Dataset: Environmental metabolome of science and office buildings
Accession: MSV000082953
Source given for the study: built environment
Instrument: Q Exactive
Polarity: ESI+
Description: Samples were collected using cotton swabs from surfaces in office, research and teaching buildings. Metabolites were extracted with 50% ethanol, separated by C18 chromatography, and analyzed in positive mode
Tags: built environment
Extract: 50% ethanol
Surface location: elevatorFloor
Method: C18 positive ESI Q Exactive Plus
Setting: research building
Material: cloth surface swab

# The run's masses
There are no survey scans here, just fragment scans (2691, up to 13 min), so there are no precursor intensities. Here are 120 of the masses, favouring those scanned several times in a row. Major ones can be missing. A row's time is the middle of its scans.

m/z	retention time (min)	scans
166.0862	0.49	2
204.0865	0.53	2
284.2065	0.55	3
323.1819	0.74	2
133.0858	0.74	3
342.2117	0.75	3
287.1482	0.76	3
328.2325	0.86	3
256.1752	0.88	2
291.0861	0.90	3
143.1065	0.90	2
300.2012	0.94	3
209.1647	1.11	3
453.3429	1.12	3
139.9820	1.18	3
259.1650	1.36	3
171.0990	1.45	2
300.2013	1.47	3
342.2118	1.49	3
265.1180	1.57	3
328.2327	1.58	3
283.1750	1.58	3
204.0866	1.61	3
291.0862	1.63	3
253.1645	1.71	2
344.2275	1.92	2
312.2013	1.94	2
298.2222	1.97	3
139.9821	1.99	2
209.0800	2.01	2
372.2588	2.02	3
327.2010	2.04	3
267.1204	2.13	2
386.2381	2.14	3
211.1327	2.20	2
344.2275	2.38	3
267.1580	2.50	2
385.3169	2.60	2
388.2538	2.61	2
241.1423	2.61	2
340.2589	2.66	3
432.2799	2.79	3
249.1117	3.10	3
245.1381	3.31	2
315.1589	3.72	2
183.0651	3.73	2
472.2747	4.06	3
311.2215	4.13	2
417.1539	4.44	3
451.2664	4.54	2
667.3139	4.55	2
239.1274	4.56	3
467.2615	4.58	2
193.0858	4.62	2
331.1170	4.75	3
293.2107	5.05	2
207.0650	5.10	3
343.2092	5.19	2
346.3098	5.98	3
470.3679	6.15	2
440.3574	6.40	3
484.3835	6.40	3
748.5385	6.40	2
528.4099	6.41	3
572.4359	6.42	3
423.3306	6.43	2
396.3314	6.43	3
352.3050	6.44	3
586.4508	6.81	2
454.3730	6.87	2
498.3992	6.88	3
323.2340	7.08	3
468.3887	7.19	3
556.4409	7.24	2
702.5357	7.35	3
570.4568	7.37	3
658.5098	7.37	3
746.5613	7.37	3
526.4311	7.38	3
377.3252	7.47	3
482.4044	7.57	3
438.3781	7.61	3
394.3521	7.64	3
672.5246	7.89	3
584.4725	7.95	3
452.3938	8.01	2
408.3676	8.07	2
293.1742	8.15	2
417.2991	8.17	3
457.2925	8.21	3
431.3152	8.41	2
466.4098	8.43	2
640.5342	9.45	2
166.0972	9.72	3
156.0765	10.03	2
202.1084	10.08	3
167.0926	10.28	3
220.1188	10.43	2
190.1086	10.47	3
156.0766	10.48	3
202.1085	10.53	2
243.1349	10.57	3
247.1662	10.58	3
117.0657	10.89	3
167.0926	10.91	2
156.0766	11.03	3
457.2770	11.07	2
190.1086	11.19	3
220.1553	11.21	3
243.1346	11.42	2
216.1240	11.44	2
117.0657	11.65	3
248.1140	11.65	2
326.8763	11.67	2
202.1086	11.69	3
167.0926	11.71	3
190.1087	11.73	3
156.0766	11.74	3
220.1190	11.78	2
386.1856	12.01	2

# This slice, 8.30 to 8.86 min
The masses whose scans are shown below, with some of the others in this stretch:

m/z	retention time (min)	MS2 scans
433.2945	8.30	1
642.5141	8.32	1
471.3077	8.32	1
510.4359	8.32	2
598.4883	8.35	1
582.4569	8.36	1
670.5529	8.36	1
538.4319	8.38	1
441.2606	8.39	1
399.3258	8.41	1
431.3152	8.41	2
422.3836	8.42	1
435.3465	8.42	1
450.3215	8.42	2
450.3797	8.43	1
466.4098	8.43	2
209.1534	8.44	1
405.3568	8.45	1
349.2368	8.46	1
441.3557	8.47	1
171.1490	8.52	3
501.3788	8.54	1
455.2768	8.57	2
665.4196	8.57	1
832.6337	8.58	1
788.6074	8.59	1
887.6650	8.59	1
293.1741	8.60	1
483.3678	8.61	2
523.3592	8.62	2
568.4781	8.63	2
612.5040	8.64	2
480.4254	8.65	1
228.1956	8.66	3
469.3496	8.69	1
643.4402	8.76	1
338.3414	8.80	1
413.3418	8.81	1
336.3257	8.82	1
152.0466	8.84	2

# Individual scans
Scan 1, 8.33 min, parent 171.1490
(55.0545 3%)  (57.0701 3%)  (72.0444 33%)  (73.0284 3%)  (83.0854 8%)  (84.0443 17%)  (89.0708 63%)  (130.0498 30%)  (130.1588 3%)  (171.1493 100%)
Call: Likely formula C9H18N2O ([M+H]+, ion C9H19N2O+).
Ranked candidates for C9H18N2O [M+H]+: 3-Cyclohexyl-1,1-dimethylurea, CN(C)C(=O)NC1CCCCC1 (0.14) | none of these (0.86)

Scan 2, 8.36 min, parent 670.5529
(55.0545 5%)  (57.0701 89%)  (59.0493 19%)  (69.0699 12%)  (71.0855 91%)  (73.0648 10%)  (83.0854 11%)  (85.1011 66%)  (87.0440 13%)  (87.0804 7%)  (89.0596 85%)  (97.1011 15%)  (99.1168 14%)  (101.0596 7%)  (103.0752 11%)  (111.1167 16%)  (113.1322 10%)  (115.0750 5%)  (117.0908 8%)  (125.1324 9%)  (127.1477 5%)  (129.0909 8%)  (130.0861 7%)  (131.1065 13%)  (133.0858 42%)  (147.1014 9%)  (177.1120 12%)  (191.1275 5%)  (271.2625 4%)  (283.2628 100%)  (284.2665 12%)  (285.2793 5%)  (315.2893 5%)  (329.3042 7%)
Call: Small ions: 133.0858 C6H13O3+, 89.0596 C4H9O2+, 85.1011 C6H13+, 71.0855 C5H11+, 57.0701 C4H9+. Commonly read as 133.0858 (polyethylene glycol unit), 89.0596 (polyethylene glycol unit), though other structures fit.

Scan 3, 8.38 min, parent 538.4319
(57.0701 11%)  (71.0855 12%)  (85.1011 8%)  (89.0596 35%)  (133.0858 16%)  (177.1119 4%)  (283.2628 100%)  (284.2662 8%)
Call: Assigned product ions: 283.2628 C18H35O2+, 71.0855 C5H11+, 57.0701 C4H9+. Tentatively CCCCCCCCCCCCCCCC(=O)OCCOCCOCCOCCOCCOCCO or a related isomer (C28H56O8, [M+NH4]+).

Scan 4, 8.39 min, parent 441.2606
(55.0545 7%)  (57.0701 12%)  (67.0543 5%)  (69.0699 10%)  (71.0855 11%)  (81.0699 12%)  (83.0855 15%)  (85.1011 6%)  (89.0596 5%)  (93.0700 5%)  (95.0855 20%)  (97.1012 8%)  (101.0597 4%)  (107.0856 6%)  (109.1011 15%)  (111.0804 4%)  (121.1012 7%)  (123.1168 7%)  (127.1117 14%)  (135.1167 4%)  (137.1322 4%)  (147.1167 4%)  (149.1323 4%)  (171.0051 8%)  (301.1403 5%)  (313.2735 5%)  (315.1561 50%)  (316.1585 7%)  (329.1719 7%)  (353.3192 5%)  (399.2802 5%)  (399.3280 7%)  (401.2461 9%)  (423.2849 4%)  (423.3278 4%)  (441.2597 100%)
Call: Ion formula probably C25H38NaO5+.

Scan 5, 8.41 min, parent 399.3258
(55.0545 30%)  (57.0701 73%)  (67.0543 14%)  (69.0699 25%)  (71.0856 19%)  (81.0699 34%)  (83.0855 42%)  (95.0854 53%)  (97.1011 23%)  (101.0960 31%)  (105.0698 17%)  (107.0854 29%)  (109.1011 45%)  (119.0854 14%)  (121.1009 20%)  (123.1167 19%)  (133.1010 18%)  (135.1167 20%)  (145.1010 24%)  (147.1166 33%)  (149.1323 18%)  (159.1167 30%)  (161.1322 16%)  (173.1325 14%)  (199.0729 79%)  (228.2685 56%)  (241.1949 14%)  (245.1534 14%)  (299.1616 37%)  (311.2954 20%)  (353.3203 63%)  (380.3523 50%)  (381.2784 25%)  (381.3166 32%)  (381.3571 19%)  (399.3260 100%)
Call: Mass differences fit CH2O2 to 353.3203. Composition C27H43O2+; not identified further.

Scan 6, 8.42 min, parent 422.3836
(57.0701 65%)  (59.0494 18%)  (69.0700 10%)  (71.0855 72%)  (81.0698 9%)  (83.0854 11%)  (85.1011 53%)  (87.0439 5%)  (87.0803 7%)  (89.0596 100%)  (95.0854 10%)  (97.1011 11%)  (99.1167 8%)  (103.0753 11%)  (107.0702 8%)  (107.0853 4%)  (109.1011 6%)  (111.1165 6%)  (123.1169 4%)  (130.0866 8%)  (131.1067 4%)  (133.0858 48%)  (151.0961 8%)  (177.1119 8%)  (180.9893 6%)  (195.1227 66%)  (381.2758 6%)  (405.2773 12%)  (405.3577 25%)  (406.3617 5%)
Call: Mass differences fit NH3 to 405.3577. Tentatively 2-[2-[2-(2-pentadecoxyethoxy)ethoxy]ethoxy]ethanol, CCCCCCCCCCCCCCCOCCOCCOCCOCCO or a related isomer (C23H48O5, [M+NH4]+). Class: Organooxygen compounds.
Ranked candidates for C23H48O5 [M+NH4]+: 2-[2-[2-(2-pentadecoxyethoxy)ethoxy]ethoxy]ethanol, CCCCCCCCCCCCCCCOCCOCCOCCOCCO (0.38) | none of these (0.62)

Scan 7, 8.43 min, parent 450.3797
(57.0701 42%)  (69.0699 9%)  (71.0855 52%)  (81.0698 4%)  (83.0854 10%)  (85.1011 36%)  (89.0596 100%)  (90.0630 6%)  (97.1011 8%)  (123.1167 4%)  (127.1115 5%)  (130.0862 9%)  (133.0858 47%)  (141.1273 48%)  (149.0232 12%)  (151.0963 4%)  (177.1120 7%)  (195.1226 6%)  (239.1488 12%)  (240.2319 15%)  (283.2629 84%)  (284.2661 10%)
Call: Tentatively 2-[2-[2-(2-hydroxyethoxy)ethoxy]ethoxy]ethyl hexadecanoate, CCCCCCCCCCCCCCCC(=O)OCCOCCOCCOCCO or a related isomer (C24H48O6, [M+NH4]+). This scan alone may not settle the call.

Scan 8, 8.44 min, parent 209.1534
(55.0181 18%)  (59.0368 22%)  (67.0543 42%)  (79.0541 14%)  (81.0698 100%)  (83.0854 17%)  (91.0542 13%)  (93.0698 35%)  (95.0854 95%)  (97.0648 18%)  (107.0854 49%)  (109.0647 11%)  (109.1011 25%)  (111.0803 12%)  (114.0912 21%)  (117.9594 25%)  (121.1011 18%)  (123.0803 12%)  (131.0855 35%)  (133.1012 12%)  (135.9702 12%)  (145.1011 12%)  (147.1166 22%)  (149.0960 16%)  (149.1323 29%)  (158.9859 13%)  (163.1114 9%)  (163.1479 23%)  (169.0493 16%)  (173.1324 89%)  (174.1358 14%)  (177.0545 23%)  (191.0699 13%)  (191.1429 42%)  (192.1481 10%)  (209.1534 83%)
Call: Composition C13H21O2+; not identified further.

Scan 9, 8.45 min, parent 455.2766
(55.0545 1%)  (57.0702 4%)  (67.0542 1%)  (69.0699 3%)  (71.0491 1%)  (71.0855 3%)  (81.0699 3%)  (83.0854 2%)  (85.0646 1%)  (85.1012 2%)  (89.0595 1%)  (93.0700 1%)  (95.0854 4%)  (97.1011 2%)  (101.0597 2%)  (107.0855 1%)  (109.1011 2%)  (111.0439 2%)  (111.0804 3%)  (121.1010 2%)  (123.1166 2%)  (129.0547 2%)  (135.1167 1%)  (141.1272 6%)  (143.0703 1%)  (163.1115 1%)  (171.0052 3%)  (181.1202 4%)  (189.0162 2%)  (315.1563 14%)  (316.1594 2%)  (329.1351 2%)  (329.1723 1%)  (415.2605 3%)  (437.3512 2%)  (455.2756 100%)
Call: Assigned ions: 315.1563 C17H24NaO4+, 181.1202 C9H18NaO2+, 141.1272 C9H17O+, 95.0854 C7H11+, 81.0699 C6H9+, 57.0702 C4H9+. Likely formula C26H40O5 ([M+Na]+, ion C26H40NaO5+).

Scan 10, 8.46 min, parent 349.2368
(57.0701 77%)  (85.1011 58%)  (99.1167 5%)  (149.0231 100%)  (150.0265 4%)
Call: Tentatively 2-O-(8-methylnonyl) 1-O-propyl benzene-1,2-dicarboxylate, CCCOC(=O)c1ccccc1C(=O)OCCCCCCCC(C)C or a related isomer (C21H32O4, [M+H]+). Class: Benzene and substituted derivatives.

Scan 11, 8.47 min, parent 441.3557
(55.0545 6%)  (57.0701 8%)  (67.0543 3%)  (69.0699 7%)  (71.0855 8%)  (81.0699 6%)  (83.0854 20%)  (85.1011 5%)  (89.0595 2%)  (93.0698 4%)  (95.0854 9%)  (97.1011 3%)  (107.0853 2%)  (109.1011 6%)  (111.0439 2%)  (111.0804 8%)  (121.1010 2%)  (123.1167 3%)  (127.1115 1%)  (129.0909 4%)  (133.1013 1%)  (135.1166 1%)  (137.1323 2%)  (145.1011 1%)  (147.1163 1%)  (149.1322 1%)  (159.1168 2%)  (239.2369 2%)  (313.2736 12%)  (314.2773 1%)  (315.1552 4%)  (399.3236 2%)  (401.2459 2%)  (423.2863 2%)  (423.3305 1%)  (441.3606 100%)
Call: Small ions: 111.0804 C7H11O+, 95.0854 C7H11+, 83.0854 C6H11+, 71.0855 C5H11+, 57.0701 C4H9+. Ranked ion formulas (unconfirmed): C26H49O5+ 0.49.

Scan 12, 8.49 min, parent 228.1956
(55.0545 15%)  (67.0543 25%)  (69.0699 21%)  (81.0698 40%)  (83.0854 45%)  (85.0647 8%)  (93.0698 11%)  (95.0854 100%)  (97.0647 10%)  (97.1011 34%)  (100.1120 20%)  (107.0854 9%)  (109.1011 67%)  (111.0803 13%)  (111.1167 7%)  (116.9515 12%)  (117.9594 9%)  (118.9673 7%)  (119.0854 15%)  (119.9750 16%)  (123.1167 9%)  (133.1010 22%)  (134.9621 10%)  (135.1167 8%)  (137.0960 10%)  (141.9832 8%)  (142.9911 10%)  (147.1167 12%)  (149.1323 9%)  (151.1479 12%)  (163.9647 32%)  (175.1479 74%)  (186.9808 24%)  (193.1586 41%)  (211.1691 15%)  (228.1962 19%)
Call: Composition C13H26NO2+; not identified further. Class: Fatty Acyls.

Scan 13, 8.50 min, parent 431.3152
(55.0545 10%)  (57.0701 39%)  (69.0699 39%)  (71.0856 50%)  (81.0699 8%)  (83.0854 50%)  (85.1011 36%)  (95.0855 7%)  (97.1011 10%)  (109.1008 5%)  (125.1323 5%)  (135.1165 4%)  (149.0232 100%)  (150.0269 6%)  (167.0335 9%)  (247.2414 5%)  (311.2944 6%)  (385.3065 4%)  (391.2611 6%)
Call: Assigned ions: 149.0232 C8H5O3+, 83.0854 C6H11+, 71.0856 C5H11+, 69.0699 C5H9+. Composition C27H43O4+; not identified further.

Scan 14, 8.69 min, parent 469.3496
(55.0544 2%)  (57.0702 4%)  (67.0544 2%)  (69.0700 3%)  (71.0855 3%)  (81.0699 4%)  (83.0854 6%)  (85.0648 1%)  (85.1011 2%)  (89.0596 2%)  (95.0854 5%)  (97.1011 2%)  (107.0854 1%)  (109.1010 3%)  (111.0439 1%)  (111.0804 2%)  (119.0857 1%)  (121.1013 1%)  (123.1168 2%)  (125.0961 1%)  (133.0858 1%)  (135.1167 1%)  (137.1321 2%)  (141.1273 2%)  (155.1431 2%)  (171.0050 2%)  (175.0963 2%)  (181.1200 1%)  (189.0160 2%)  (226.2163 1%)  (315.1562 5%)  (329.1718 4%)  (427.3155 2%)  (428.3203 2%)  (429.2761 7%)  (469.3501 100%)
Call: Ion formula probably C27H49O6+. This scan alone may not settle the call.

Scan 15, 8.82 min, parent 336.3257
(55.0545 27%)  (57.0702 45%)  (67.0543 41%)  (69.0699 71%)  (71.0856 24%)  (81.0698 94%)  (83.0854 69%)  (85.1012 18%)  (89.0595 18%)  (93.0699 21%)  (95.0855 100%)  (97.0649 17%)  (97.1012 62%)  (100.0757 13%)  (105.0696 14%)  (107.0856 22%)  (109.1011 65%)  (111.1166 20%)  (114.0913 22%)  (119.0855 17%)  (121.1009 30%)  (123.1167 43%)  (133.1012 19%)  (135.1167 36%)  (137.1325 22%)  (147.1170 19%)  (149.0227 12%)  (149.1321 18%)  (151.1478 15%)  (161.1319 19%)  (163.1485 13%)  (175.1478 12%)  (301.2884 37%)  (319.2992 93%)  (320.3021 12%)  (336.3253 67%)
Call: Mass differences fit NH3 to 319.2992, H2O + NH3 to 301.2884. Assigned ions: 319.2992 C22H39O+, 95.0855 C7H11+, 81.0698 C6H9+. A weak lead: FA 22:2 amide, C22H41NO, [M+H]+.

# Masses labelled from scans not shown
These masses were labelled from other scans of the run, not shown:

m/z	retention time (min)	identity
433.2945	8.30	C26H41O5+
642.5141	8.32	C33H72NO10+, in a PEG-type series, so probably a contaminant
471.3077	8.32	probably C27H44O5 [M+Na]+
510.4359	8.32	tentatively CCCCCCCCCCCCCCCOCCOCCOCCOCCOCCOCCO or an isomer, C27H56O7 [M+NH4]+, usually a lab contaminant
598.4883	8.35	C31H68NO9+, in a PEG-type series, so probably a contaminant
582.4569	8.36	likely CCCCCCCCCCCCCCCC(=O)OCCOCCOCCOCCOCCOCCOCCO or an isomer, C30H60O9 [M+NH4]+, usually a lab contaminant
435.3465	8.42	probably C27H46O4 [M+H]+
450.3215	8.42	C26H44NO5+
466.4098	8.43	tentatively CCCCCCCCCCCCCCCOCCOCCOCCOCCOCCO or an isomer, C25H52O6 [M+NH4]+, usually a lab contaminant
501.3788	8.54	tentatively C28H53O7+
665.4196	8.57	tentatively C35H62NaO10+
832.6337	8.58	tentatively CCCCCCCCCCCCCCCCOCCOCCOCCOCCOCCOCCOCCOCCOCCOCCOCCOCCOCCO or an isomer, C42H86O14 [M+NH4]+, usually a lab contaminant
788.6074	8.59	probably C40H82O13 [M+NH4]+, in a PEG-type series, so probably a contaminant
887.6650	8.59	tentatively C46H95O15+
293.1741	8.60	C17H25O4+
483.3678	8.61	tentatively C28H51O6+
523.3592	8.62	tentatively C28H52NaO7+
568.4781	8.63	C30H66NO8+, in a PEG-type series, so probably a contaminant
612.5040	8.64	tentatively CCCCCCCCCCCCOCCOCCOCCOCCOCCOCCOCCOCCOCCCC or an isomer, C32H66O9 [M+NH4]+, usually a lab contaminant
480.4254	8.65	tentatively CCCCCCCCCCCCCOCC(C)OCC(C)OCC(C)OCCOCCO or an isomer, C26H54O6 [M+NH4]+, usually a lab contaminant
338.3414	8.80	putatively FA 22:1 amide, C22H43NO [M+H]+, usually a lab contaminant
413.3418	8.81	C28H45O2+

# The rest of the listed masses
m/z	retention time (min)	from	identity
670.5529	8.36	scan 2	unknown
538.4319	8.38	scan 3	tentatively CCCCCCCCCCCCCCCC(=O)OCCOCCOCCOCCOCCOCCO or an isomer, C28H56O8 [M+NH4]+, usually a lab contaminant
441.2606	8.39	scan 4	tentatively C25H38NaO5+
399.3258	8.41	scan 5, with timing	probably [M+H-2H2O]+ of the molecule that gives 435.3465 (C27H46O4)
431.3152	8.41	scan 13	C27H43O4+
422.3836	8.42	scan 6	tentatively 2-[2-[2-(2-pentadecoxyethoxy)ethoxy]ethoxy]ethanol or an isomer, C23H48O5 [M+NH4]+, usually a lab contaminant
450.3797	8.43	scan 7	tentatively 2-[2-[2-(2-hydroxyethoxy)ethoxy]ethoxy]ethyl hexadecanoate or an isomer, C24H48O6 [M+NH4]+, usually a lab contaminant
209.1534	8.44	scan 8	C13H21O2+
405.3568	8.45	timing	probably [M+H]+ of the molecule that gives 422.3836 (C23H48O5), usually a lab contaminant
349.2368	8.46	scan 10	tentatively 2-O-(8-methylnonyl) 1-O-propyl benzene-1,2-dicarboxylate or an isomer, C21H32O4 [M+H]+, usually a lab contaminant
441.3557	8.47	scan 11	unknown
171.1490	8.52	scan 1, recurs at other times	probably C9H18N2O [M+H]+ (perhaps background, or a peak's tail)
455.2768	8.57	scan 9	probably C26H40O5 [M+Na]+
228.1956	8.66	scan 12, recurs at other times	C13H26NO2+ (perhaps background, or a peak's tail)
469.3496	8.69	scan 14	tentatively C27H49O6+
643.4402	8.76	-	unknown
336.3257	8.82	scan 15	tentatively FA 22:2 amide, C22H41NO [M+H]+, usually a lab contaminant
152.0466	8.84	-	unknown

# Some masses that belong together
- At 8.42 min, 2 masses probably come from one molecule, tentatively 2-[2-[2-(2-pentadecoxyethoxy)ethoxy]ethoxy]ethanol or an isomer (C23H48O5), usually a lab contaminant: 422.3836 [M+NH4]+ and 405.3568 [M+H]+.
- At 8.42 min, 2 masses probably come from one molecule, C27H46O4: 435.3465 [M+H]+ and 399.3258 [M+H-2H2O]+.